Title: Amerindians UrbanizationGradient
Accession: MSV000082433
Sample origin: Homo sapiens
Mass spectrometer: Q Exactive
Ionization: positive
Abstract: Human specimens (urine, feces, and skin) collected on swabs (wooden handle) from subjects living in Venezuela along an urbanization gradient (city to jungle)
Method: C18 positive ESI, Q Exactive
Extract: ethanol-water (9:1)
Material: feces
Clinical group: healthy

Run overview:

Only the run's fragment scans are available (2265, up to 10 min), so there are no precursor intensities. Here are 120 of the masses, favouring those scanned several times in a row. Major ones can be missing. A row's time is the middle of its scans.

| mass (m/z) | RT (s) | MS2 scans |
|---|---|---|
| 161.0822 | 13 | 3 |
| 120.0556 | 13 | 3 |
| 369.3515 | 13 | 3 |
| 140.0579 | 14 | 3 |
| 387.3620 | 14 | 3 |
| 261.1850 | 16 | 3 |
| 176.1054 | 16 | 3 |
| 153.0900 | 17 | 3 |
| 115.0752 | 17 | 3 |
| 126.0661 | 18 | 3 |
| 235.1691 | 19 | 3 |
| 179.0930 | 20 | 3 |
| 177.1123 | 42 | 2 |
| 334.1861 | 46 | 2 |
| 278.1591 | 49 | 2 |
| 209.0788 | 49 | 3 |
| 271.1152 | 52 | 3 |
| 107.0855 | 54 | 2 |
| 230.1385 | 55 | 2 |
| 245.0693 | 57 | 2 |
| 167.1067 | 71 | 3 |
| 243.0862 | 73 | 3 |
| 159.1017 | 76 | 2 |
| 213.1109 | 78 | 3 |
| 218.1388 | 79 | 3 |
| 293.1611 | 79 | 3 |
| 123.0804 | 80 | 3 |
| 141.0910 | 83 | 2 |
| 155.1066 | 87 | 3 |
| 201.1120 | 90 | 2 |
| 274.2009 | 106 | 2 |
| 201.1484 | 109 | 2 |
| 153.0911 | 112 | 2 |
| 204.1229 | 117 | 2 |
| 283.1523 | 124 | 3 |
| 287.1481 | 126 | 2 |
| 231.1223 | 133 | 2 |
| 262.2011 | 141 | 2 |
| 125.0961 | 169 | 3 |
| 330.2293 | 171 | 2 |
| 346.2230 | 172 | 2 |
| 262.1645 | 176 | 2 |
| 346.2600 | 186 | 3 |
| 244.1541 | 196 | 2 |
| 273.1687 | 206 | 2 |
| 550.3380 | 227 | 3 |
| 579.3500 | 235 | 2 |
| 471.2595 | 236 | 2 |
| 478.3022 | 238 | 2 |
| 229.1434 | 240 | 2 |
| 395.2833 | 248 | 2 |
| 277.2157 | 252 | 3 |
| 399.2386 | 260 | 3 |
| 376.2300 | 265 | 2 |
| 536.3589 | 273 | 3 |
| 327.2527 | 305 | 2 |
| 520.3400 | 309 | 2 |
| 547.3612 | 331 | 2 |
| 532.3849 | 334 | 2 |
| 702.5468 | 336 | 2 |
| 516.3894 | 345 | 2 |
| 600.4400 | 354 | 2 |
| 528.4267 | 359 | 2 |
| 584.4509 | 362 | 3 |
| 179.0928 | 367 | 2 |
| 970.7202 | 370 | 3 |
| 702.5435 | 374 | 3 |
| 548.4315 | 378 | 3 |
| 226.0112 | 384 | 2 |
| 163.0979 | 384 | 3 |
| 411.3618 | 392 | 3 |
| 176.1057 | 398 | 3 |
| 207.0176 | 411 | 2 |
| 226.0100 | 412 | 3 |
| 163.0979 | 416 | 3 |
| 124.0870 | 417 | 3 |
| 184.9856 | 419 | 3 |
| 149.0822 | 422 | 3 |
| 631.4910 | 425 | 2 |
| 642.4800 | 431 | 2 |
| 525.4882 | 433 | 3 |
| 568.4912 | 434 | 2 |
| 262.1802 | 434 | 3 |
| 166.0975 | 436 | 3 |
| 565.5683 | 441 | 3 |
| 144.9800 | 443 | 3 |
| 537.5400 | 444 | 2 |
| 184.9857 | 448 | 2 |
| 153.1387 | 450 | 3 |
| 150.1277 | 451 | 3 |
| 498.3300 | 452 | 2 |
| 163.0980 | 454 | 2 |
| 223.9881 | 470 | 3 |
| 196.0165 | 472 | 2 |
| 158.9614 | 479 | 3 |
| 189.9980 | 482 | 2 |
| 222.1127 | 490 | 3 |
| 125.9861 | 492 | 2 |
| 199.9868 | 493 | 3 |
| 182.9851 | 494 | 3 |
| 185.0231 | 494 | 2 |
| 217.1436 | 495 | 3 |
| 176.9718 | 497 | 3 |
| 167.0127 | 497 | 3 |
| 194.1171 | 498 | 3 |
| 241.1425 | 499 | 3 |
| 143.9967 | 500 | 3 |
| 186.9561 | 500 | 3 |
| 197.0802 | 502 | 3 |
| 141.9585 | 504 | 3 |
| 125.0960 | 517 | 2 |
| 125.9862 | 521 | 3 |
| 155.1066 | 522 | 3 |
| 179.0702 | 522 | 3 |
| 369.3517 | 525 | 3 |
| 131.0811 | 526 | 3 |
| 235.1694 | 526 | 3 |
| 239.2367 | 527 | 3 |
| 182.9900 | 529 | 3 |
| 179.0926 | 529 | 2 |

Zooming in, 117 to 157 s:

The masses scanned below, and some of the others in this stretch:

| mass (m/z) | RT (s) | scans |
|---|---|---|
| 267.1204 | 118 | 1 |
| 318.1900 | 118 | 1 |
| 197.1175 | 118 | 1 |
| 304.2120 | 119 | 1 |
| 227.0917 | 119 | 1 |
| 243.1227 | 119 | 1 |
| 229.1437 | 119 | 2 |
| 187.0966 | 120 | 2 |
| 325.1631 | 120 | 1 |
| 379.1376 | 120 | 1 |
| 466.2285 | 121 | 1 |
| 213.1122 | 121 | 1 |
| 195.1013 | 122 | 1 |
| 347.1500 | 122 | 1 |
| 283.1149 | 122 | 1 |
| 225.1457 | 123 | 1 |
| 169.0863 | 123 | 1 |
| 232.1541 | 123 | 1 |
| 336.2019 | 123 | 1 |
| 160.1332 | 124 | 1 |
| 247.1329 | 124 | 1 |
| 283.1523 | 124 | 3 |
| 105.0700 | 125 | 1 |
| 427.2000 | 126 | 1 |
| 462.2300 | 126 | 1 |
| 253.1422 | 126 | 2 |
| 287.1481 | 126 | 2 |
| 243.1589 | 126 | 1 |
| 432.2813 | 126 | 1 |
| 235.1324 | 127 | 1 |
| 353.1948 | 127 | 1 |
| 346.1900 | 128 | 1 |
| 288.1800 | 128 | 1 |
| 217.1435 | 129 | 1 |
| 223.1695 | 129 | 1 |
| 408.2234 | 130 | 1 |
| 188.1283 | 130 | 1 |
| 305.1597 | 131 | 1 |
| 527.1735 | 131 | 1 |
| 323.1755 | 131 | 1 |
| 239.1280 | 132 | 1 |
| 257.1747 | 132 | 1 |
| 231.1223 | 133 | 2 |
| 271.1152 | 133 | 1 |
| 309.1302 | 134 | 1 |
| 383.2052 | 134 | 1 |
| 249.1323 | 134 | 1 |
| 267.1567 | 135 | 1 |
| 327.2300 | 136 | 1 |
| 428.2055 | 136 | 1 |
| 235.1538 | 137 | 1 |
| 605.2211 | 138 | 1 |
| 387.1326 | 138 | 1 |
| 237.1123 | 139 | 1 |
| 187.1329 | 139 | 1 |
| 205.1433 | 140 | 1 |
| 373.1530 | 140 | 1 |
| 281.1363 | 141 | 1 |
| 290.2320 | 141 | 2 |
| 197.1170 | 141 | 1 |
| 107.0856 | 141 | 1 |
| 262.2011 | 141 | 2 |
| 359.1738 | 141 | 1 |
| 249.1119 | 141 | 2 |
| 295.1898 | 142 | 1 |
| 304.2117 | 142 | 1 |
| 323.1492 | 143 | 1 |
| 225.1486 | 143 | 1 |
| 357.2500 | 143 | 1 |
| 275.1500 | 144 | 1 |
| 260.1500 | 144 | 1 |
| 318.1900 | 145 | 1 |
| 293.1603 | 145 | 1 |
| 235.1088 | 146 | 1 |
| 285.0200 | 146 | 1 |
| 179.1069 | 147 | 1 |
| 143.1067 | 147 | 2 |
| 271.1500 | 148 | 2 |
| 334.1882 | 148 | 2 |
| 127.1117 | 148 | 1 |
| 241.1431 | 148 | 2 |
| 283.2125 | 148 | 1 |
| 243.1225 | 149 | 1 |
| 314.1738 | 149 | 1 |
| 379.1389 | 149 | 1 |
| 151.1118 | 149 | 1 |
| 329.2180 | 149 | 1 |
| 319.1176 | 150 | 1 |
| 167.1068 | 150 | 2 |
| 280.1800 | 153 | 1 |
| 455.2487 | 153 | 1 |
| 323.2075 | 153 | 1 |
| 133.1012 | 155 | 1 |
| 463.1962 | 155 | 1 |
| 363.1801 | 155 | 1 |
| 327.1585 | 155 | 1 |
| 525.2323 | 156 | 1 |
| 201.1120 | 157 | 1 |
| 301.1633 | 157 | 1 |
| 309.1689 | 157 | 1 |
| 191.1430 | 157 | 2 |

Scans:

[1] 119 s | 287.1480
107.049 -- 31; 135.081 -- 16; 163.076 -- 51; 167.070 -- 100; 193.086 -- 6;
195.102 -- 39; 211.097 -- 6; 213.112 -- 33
Likely formula C14H22O6 ([M+H]+, ion C14H23O6+). (p = 0.86).
Peak formulas, by exact mass:
  107.049 C7H7O+
  135.081 C9H11O+
  167.070 C9H11O3+
  193.086 C11H13O3+
  195.102 C11H15O3+
  211.097 C11H15O4+
  213.112 C11H17O4+
Possible structures for C14H22O6 [M+H]+ (probability):
  COc1cc(CCCO)cc(OC)c1OC(CO)CO: 14%
  none of these: 86%

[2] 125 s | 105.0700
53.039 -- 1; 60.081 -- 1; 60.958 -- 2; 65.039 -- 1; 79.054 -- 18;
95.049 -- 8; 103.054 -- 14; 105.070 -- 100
Composition C8H9+; not identified further.

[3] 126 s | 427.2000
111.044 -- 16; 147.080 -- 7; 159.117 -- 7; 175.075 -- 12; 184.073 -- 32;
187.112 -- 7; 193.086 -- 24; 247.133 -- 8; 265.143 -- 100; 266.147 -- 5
Probably not a sample metabolite as such: calcium adduct ion, CaC18H33N3O6+. (p = 0.51)

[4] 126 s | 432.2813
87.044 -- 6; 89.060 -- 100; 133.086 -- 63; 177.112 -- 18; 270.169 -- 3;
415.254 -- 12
[M+NH4]+ of C18H38O10, probably Nonaethylene glycol, OCCOCCOCCOCCOCCOCCOCCOCCOCCO. (p = 0.88). Class: Organooxygen compounds.
Peak formulas, by exact mass:
  87.044 C4H7O2+
  89.060 C4H9O2+ (piece *CCOCCO)
  177.112 C8H17O4+ (piece *CCOCCOCCOCCO)
  415.254 C18H39O10+
Possible structures for C18H38O10 [M+NH4]+ (probability):
  Nonaethylene glycol, OCCOCCOCCOCCOCCOCCOCCOCCOCCO: 88%
  none of these: 12%

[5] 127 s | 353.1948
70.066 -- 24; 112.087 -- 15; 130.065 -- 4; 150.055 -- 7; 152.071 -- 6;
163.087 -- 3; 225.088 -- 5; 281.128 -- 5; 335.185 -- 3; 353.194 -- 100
Neutral losses: H2O to 335.185. Fragments with one fitting formula: 152.071 C8H10NO2+, 130.065 C9H8N+, 112.087 C5H10N3+, 70.066 C4H8N+. Often a marker: 130.065 (indole methylene), 70.066 (proline immonium); isomers are possible. No confident formula. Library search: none.

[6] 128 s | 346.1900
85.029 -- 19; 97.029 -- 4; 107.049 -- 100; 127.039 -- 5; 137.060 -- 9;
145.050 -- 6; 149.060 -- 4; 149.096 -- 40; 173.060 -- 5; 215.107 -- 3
Fragments with one fitting formula: 149.096 C10H13O+, 127.039 C6H7O3+, 107.049 C7H7O+, 85.029 C4H5O2+. No confident formula. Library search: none.

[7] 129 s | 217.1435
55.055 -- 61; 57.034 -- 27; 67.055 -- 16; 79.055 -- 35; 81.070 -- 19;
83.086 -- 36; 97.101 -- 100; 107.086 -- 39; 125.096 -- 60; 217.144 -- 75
Tentatively the lipid MG 8:0;O (C11H22O5, [M+H-H2O]+). (p = 0.66).
Peak formulas, by exact mass:
  55.055 C4H7+
  57.034 C3H5O+
  67.055 C5H7+
  79.055 C6H7+
  81.070 C6H9+
  83.086 C6H11+
  97.101 C7H13+
  107.086 C8H11+
  217.144 C11H21O4+ precursor

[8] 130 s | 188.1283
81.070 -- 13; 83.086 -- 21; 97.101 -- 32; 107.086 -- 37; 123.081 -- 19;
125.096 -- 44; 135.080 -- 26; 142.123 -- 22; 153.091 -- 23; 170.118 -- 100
[M+H]+ of C9H17NO3; best candidate, uncertain: 9-amino-9-oxononanoic acid, NC(=O)CCCCCCCC(=O)O. (p = 0.51). Class: Fatty Acyls.
Peak formulas, by exact mass:
  81.070 C6H9+
  83.086 C6H11+
  97.101 C7H13+
  107.086 C8H11+
  135.080 C9H11O+
  142.123 C8H16NO+
  153.091 C9H13O2+
  170.118 C9H16NO2+
Possible structures for C9H17NO3 [M+H]+ (probability):
  9-amino-9-oxononanoic acid, NC(=O)CCCCCCCC(=O)O: 51%
  8-amino-7-oxononanoic acid, CC(N)C(=O)CCCCCC(=O)O: 7%
  8-amino-2-methyl-8-oxooctanoic acid, CC(CCCCCC(N)=O)C(=O)O: 5%
  none of these: 37%

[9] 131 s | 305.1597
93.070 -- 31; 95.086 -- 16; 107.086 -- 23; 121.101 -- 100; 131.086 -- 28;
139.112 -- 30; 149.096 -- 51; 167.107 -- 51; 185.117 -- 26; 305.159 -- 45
Likely formula C14H24O7 ([M+H]+, ion C14H25O7+). (p = 0.79).
Peak formulas, by exact mass:
  93.070 C7H9+
  95.086 C7H11+
  107.086 C8H11+
  131.086 C10H11+
  139.112 C9H15O+
  149.096 C10H13O+
  167.107 C10H15O2+
  185.117 C10H17O3+
  305.159 C14H25O7+ precursor

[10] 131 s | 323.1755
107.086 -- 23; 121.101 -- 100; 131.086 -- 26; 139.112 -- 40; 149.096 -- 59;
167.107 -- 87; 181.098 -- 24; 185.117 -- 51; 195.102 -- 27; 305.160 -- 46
Fragments with one fitting formula: 149.096 C10H13O+, 139.112 C9H15O+, 131.086 C10H11+, 107.086 C8H11+. Candidate ion formulas, none certain: C20H23N2O2+ 0.21. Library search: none.

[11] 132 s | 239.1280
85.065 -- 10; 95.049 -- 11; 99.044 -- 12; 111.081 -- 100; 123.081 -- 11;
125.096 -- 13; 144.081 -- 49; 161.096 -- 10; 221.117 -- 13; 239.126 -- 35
Tentative composition C13H19O4+. May be an in-source fragment. (p = 0.79).
Peak formulas, by exact mass:
  85.065 C5H9O+
  95.049 C6H7O+
  99.044 C5H7O2+
  111.081 C7H11O+
  161.096 C11H13O+
  221.117 C13H17O3+
  239.126 C13H19O4+ precursor

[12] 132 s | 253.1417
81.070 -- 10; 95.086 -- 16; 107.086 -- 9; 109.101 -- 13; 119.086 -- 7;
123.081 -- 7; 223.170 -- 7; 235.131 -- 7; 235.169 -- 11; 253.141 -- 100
Neutral losses: H2O to 235.131. Fragments with one fitting formula: 119.086 C9H11+, 109.101 C8H13+, 107.086 C8H11+, 95.086 C7H11+, 81.070 C6H9+. No confident formula. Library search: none.

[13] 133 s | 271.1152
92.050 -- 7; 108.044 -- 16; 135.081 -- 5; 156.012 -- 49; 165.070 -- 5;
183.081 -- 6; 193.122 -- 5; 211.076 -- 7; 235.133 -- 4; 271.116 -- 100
Composition C11H20NaO6+; not identified further. This ion alone may not settle the call.

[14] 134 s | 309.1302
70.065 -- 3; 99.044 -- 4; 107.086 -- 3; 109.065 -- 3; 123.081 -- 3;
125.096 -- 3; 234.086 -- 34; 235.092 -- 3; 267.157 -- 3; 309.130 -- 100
Fragments with one fitting formula: 109.065 C7H9O+, 107.086 C8H11+, 99.044 C5H7O2+, 70.065 C4H8N+. Candidate ion formulas, none certain: C12H25N2O3S2+ 0.12. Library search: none.

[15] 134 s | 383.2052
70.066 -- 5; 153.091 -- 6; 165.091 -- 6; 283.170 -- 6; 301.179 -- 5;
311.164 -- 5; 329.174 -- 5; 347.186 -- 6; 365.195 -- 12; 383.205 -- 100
Neutral losses: H2O to 365.195, 3 H2O to 329.174. Fragments with one fitting formula: 70.066 C4H8N+. Often a marker: 70.066 (proline immonium); isomers are possible. No confident formula. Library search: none.

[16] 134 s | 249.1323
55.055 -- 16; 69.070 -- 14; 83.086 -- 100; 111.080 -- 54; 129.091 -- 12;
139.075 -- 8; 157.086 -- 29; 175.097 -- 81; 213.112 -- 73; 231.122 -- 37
Tentatively the lipid MG 8:1;O2 (C11H20O6, [M+H]+). (p = 0.57).
Peak formulas, by exact mass:
  55.055 C4H7+
  69.070 C5H9+
  83.086 C6H11+
  111.080 C7H11O+
  129.091 C7H13O2+
  139.075 C8H11O2+
  157.086 C8H13O3+
  175.097 C8H15O4+
  213.112 C11H17O4+
  231.122 C11H19O5+

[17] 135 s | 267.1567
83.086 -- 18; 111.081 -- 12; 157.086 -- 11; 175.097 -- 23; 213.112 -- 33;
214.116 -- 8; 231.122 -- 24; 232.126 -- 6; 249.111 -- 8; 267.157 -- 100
Likely formula C13H24O4 ([M+Na]+, ion C13H24NaO4+).

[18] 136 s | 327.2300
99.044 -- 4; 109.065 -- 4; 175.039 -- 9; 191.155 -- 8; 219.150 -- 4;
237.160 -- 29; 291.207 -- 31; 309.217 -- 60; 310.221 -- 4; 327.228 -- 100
Tentative composition C17H31N2O4+. (p = 0.72).
Peak formulas, by exact mass:
  99.044 C5H7O2+
  109.065 C7H9O+
  175.039 C10H7O3+
  191.155 C12H19N2+
  237.160 C13H21N2O2+
  291.207 C17H27N2O2+
  309.217 C17H29N2O3+
  327.228 C17H31N2O4+ precursor

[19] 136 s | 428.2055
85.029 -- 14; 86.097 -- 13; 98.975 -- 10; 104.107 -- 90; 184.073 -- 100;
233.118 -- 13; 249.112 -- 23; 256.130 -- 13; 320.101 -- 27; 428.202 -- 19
Likely the lipid LPC 9:1;O2 (C17H34NO9P, [M+H]+). (p = 0.84).
Peak formulas, by exact mass:
  85.029 C4H5O2+
  86.097 C5H12N+
  104.107 C5H14NO+
  184.073 C5H15NO4P+
  233.118 C14H17O3+
  249.112 C14H17O4+
  256.130 C13H20O5+•
  428.202 C17H35NO9P+ precursor

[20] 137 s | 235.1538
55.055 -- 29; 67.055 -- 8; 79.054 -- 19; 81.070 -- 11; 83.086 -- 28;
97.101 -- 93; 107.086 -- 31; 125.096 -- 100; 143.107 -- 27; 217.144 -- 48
Tentatively the lipid MG 8:0;O (C11H22O5, [M+H]+). (p = 0.77).
Peak formulas, by exact mass:
  55.055 C4H7+
  67.055 C5H7+
  79.054 C6H7+
  81.070 C6H9+
  83.086 C6H11+
  97.101 C7H13+
  107.086 C8H11+
  143.107 C8H15O2+
  217.144 C11H21O4+

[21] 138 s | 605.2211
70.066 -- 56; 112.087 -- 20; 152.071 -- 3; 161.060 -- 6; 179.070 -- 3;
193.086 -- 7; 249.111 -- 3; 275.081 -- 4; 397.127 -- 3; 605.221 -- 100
Fragments with one fitting formula: 152.071 C8H10NO2+, 112.087 C5H10N3+, 70.066 C4H8N+. Often a marker: 70.066 (proline immonium); isomers are possible. No confident formula. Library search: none.

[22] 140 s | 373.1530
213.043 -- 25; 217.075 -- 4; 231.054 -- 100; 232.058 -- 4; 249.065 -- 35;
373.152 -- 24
Reads as metal adduct ion. (p = 0.73)

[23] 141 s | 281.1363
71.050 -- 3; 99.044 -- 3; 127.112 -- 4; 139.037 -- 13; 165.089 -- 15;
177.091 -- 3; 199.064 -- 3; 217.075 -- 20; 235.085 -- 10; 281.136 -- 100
Fragments with one fitting formula: 99.044 C5H7O2+, 71.050 C4H7O+. No confident formula. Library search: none.

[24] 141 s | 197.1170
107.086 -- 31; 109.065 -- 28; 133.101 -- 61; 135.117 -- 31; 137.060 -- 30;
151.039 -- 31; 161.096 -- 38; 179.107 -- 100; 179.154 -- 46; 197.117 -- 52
[M+H]+ of C11H16O3, probably Loliolide, CC1(C)CC(O)CC2(C)OC(=O)C=C12. (p = 0.80). Class: Benzofurans.
Peak formulas, by exact mass:
  107.086 C8H11+
  109.065 C7H9O+
  135.117 C10H15+
  137.060 C8H9O2+
  161.096 C11H13O+
  179.107 C11H15O2+
  197.117 C11H17O3+ precursor
Possible structures for C11H16O3 [M+H]+ (probability):
  Loliolide, CC1(C)CC(O)CC2(C)OC(=O)C=C12: 80%
  none of these: 20%

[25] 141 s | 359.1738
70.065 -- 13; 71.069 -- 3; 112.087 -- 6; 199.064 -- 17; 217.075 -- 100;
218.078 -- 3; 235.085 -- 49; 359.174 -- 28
Reads as metal adduct ion. (p = 0.77)

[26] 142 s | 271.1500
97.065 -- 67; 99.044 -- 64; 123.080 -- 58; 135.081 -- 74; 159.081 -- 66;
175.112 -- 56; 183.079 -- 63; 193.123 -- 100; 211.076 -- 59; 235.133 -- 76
No confident formula. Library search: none.

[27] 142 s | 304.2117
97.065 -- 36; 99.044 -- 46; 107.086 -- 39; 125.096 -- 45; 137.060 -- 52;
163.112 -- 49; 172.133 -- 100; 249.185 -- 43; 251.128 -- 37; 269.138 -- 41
Tentatively the lipid CAR 8:0;O (C15H29NO5, [M+H]+). A better scan would help confirm this. (p = 0.67).
Peak formulas, by exact mass:
  97.065 C6H9O+
  99.044 C5H7O2+
  107.086 C8H11+
  137.060 C8H9O2+
  163.112 C11H15O+
  172.133 C9H18NO2+

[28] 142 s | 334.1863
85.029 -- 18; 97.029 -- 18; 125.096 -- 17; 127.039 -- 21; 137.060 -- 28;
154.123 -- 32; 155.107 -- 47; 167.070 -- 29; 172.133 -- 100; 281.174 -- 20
Likely formula C15H27NO7 ([M+H]+, ion C15H28NO7+). (p = 0.77).
Peak formulas, by exact mass:
  85.029 C4H5O2+
  97.029 C5H5O2+
  127.039 C6H7O3+
  137.060 C8H9O2+
  154.123 C9H16NO+
  155.107 C9H15O2+
  167.070 C9H11O3+
  172.133 C9H18NO2+

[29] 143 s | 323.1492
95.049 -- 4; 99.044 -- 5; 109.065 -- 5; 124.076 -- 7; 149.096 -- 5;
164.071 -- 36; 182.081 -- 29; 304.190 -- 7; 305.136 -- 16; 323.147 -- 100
Fragments with one fitting formula: 124.076 C7H10NO+, 109.065 C7H9O+, 99.044 C5H7O2+, 95.049 C6H7O+. No confident formula. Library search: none.

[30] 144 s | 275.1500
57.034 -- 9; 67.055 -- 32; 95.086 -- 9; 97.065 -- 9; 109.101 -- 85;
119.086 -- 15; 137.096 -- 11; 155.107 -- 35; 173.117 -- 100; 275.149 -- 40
Tentative composition C13H23O6+. (p = 0.88).
Peak formulas, by exact mass:
  57.034 C3H5O+
  67.055 C5H7+
  95.086 C7H11+
  97.065 C6H9O+
  109.101 C8H13+
  119.086 C9H11+
  137.096 C9H13O+
  155.107 C9H15O2+
  173.117 C9H17O3+
  275.149 C13H23O6+ precursor

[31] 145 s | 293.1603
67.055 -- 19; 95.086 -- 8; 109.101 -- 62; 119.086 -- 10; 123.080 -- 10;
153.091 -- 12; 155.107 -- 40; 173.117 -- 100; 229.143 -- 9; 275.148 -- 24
Tentatively the lipid MG 10:1;O3 (C13H24O7, [M+H]+). (p = 0.72).
Peak formulas, by exact mass:
  67.055 C5H7+
  95.086 C7H11+
  109.101 C8H13+
  119.086 C9H11+
  153.091 C9H13O2+
  155.107 C9H15O2+
  173.117 C9H17O3+
  229.143 C12H21O4+
  275.148 C13H23O6+

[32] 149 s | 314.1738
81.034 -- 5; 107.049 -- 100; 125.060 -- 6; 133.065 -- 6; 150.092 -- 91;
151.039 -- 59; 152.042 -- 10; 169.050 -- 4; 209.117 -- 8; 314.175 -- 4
Composition C19H24NO3+; not identified further. (p = 1.00).
Peak formulas, by exact mass:
  81.034 C5H5O+
  107.049 C7H7O+
  125.060 C7H9O2+
  133.065 C9H9O+
  150.092 C9H12NO+
  151.039 C8H7O3+
  209.117 C12H17O3+
  314.175 C19H24NO3+ precursor

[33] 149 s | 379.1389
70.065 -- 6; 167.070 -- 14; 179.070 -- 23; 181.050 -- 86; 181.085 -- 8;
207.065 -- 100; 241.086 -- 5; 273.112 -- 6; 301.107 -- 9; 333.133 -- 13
Likely formula C19H22O8 ([M+H]+, ion C19H23O8+). (p = 0.95).
Peak formulas, by exact mass:
  167.070 C9H11O3+
  179.070 C10H11O3+
  181.050 C9H9O4+
  207.065 C11H11O4+
  241.086 C15H13O3+
  273.112 C16H17O4+
  301.107 C17H17O5+
  333.133 C18H21O6+
Possible structures for C19H22O8 [M+H]+ (probability):
  COc1cc(C(=O)C(CO)c2cc(OC)c(O)c(OC)c2)cc(OC)c1O: 18%
  COc1cc(C(=O)C(CO)Oc2c(OC)cccc2OC)cc(OC)c1O: 7%
  none of these: 75%

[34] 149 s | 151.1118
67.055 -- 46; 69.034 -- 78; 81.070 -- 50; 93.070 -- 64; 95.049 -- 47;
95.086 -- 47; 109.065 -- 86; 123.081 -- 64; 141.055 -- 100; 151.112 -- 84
Composition C10H15O+; not identified further. (p = 1.00).
Peak formulas, by exact mass:
  67.055 C5H7+
  69.034 C4H5O+
  81.070 C6H9+
  93.070 C7H9+
  95.049 C6H7O+
  95.086 C7H11+
  109.065 C7H9O+
  151.112 C10H15O+ precursor

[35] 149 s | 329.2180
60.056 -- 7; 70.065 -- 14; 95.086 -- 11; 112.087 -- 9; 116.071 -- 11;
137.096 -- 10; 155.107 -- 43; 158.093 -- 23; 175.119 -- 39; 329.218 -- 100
Level 3: related to the [M+H]+ ion of a known compound, CCCC=CC(=O)NC(CCCNC(=N)N)C(=O)O, with +C3H6O (+58.0419 Da). So [M+H]+ of C15H28N4O4. The link is tentative.
Peak formulas, by exact mass:
  70.065 C4H8N+
  112.087 C5H10N3+
  116.071 C5H10NO2+
  137.096 C9H13O+
  155.107 C9H15O2+
  158.093 C6H12N3O2+
  175.119 C6H15N4O2+
  329.218 C15H29N4O4+ precursor

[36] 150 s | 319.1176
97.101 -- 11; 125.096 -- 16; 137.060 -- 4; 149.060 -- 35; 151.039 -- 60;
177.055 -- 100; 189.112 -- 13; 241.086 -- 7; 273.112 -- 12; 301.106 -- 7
Likely formula C17H18O6 ([M+H]+, ion C17H19O6+). (p = 0.96).
Peak formulas, by exact mass:
  97.101 C7H13+
  137.060 C8H9O2+
  149.060 C9H9O2+
  151.039 C8H7O3+
  177.055 C10H9O3+
  241.086 C15H13O3+
  273.112 C16H17O4+
  301.106 C17H17O5+
Possible structures for C17H18O6 [M+H]+ (probability):
  COc1cc(C(=O)C(CO)c2ccc(O)c(OC)c2)ccc1O: 41%
  Erone, COc1cc(C(=O)C(CO)Oc2ccccc2OC)ccc1O: 18%
  COc1ccc(C(=O)C(O)Cc2ccc(O)c(OC)c2)c(O)c1: 7%
  COc1ccc(O)c(C(=O)C(CO)c2ccc(OC)c(O)c2)c1: 4%
  none of these: 30%

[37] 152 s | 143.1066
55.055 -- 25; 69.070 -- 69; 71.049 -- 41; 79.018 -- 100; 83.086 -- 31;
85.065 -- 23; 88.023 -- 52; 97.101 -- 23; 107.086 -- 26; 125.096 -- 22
Likely formula C8H14O2 ([M+H]+, ion C8H15O2+). (p = 0.85).
Peak formulas, by exact mass:
  55.055 C4H7+
  69.070 C5H9+
  71.049 C4H7O+
  83.086 C6H11+
  85.065 C5H9O+
  97.101 C7H13+
  107.086 C8H11+

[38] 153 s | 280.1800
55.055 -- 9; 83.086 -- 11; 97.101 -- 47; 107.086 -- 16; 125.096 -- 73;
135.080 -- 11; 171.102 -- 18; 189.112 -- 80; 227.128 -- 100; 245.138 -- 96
Fragments with one fitting formula: 107.086 C8H11+, 97.101 C7H13+, 83.086 C6H11+, 55.055 C4H7+. No confident formula. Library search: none.

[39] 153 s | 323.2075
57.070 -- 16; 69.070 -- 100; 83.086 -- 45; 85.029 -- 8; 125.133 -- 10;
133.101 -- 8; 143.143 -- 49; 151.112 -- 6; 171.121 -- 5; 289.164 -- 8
Tentative composition C16H27N4O3+. The call may need more than this one scan. (p = 0.57).
Peak formulas, by exact mass:
  57.070 C4H9+
  69.070 C5H9+
  83.086 C6H11+
  85.029 C4H5O2+
  125.133 C9H17+
  143.143 C9H19O+
  151.112 C10H15O+

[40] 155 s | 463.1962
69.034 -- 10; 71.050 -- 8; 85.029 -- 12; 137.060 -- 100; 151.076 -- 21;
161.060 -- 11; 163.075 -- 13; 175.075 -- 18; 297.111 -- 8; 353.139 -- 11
Tentative composition C24H31O9+. (p = 0.81).
Peak formulas, by exact mass:
  69.034 C4H5O+
  71.050 C4H7O+
  85.029 C4H5O2+
  137.060 C8H9O2+
  151.076 C9H11O2+
  161.060 C10H9O2+
  163.075 C10H11O2+
  175.075 C11H11O2+
  297.111 C18H17O4+
  353.139 C21H21O5+

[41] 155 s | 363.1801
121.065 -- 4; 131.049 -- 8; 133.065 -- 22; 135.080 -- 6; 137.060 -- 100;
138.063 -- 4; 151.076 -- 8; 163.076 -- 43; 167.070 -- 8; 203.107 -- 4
Formula C20H26O6, ion [M+H]+. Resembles Secoisolariciresinol (C(c1ccc(O)c(OC)c1)C(CO)C(CO)Cc1ccc(O)c(OC)c1) but not peak for peak; possibly an isomer. Compound class: Lignans, neolignans and related compounds / Dibenzylbutane lignans.
Peak formulas, by exact mass:
  131.049 C9H7O+
  133.065 C9H9O+
  135.080 C9H11O+
  137.060 C8H9O2+
  151.076 C9H11O2+
  163.076 C10H11O2+
  203.107 C13H15O2+

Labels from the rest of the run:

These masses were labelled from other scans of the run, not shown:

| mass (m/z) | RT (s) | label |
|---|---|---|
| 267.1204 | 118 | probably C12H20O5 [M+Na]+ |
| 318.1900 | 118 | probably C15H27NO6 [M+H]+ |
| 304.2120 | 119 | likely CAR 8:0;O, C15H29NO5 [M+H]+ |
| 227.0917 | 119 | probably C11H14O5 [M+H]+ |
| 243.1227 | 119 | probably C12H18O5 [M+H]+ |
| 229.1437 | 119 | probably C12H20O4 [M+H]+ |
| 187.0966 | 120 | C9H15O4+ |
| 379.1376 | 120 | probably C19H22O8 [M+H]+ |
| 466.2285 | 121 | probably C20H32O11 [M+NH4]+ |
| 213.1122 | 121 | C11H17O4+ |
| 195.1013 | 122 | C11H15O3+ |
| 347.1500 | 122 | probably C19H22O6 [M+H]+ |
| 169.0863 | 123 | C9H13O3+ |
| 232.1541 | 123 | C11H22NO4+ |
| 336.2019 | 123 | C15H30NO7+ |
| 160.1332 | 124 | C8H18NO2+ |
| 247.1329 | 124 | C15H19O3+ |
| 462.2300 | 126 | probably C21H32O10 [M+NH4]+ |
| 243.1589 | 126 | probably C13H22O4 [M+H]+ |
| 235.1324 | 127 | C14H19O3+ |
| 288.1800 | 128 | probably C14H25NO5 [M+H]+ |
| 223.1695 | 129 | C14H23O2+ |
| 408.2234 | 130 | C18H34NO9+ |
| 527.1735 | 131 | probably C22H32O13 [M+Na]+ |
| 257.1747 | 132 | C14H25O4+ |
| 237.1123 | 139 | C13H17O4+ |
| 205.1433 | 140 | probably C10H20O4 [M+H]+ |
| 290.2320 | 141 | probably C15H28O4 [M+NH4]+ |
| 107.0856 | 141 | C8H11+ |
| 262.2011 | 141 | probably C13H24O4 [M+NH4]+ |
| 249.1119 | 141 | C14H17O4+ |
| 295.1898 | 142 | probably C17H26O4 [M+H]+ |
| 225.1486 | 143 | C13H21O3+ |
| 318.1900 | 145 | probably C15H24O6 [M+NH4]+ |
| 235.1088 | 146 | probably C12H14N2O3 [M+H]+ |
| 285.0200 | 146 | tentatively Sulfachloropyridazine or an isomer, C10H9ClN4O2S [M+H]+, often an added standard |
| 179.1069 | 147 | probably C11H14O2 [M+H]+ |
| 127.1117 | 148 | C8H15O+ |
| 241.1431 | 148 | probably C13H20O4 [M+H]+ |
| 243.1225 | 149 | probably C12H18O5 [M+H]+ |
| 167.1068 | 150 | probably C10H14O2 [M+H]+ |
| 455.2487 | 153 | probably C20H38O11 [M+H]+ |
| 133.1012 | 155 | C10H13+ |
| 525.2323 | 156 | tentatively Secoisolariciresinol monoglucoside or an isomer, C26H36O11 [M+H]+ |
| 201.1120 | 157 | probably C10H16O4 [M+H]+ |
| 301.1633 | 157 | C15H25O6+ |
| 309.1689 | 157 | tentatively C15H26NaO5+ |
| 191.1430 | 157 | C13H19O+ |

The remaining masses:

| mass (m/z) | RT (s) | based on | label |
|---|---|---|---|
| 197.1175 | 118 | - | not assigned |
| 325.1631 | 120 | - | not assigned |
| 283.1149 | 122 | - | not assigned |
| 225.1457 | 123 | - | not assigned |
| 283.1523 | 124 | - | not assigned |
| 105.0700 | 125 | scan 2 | probably C8H9+ |
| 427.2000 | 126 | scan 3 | probably a calcium adduct ion |
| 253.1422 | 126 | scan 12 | not assigned |
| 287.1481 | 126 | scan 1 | probably C14H22O6 [M+H]+ |
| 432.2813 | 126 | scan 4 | likely Nonaethylene glycol, C18H38O10 [M+NH4]+, usually a lab contaminant |
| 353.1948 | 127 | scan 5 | not assigned |
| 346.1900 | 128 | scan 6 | not assigned |
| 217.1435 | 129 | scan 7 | tentatively MG 8:0;O, C11H22O5 [M+H-H2O]+ |
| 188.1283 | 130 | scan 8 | tentatively 9-amino-9-oxononanoic acid, C9H17NO3 [M+H]+ |
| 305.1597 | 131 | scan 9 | probably C14H24O7 [M+H]+ |
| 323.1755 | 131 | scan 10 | not assigned |
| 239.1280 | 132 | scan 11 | tentatively C13H19O4+ |
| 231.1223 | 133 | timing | probably [M+H-H2O]+ of the molecule that gives 249.1323 (tentatively MG 8:1;O2) |
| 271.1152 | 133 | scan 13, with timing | probably [M+Na]+ of the molecule that gives 249.1323 (tentatively MG 8:1;O2) |
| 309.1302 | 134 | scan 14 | not assigned |
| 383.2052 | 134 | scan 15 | not assigned |
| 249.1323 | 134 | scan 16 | tentatively MG 8:1;O2, C11H20O6 [M+H]+ |
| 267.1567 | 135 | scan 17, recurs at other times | probably C13H24O4 [M+Na]+ (perhaps background, or a peak's tail) |
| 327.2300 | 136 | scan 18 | tentatively C17H31N2O4+ |
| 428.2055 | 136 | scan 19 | likely LPC 9:1;O2, C17H34NO9P [M+H]+ |
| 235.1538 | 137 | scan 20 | tentatively MG 8:0;O, C11H22O5 [M+H]+ |
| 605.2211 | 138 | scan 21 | not assigned |
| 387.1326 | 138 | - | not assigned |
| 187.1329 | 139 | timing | probably [M+H-H2O]+ of the molecule that gives 205.1433 (C10H20O4) |
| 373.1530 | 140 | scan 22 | probably a metal adduct ion |
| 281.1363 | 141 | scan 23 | not assigned |
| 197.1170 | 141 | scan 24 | likely Loliolide, C11H16O3 [M+H]+ |
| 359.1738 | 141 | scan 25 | probably a metal adduct ion |
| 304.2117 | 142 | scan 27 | tentatively CAR 8:0;O, C15H29NO5 [M+H]+ |
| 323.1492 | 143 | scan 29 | not assigned |
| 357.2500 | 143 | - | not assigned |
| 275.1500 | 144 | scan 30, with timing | probably [M+H-H2O]+ of the molecule that gives 293.1603 (tentatively MG 10:1;O3) |
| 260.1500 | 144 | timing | probably [M+NH4]+ of the molecule that gives 243.1225 (C12H18O5) |
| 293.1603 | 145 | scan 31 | tentatively MG 10:1;O3, C13H24O7 [M+H]+ |
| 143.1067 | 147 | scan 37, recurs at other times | probably C8H14O2 [M+H]+ (perhaps background, or a peak's tail) |
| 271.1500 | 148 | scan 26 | not assigned |
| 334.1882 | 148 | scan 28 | probably C15H27NO7 [M+H]+ |
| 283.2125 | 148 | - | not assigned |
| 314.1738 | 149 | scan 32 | C19H24NO3+ |
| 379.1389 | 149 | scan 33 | probably C19H22O8 [M+H]+ |
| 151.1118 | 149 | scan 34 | C10H15O+ |
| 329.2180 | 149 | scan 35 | probably C15H28N4O4 [M+H]+ |
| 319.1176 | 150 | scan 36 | probably C17H18O6 [M+H]+ |
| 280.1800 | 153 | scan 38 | not assigned |
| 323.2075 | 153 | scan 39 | tentatively C16H27N4O3+ |
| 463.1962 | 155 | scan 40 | tentatively C24H31O9+ |
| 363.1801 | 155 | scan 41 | tentatively Secoisolariciresinol or an isomer, C20H26O6 [M+H]+ |
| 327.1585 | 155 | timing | probably [M+H-2H2O]+ of the molecule that gives 363.1801 (tentatively Secoisolariciresinol or an isomer) |

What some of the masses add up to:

- At 134 s, 3 masses probably come from one molecule, tentatively MG 8:1;O2 (C11H20O6): 249.1323 [M+H]+, 271.1152 [M+Na]+ and 231.1223 [M+H-H2O]+.
- At 140 s, 2 masses probably come from one molecule, C10H20O4: 205.1433 [M+H]+ and 187.1329 [M+H-H2O]+.
- At 145 s, 2 masses probably come from one molecule, tentatively MG 10:1;O3 (C13H24O7): 293.1603 [M+H]+ and 275.1500 [M+H-H2O]+.
- At 149 s, 2 masses probably come from one molecule, C12H18O5: 243.1225 [M+H]+ and 260.1500 [M+NH4]+.
- At 155 s, 2 masses probably come from one molecule, tentatively Secoisolariciresinol or an isomer (C20H26O6): 363.1801 [M+H]+ and 327.1585 [M+H-2H2O]+.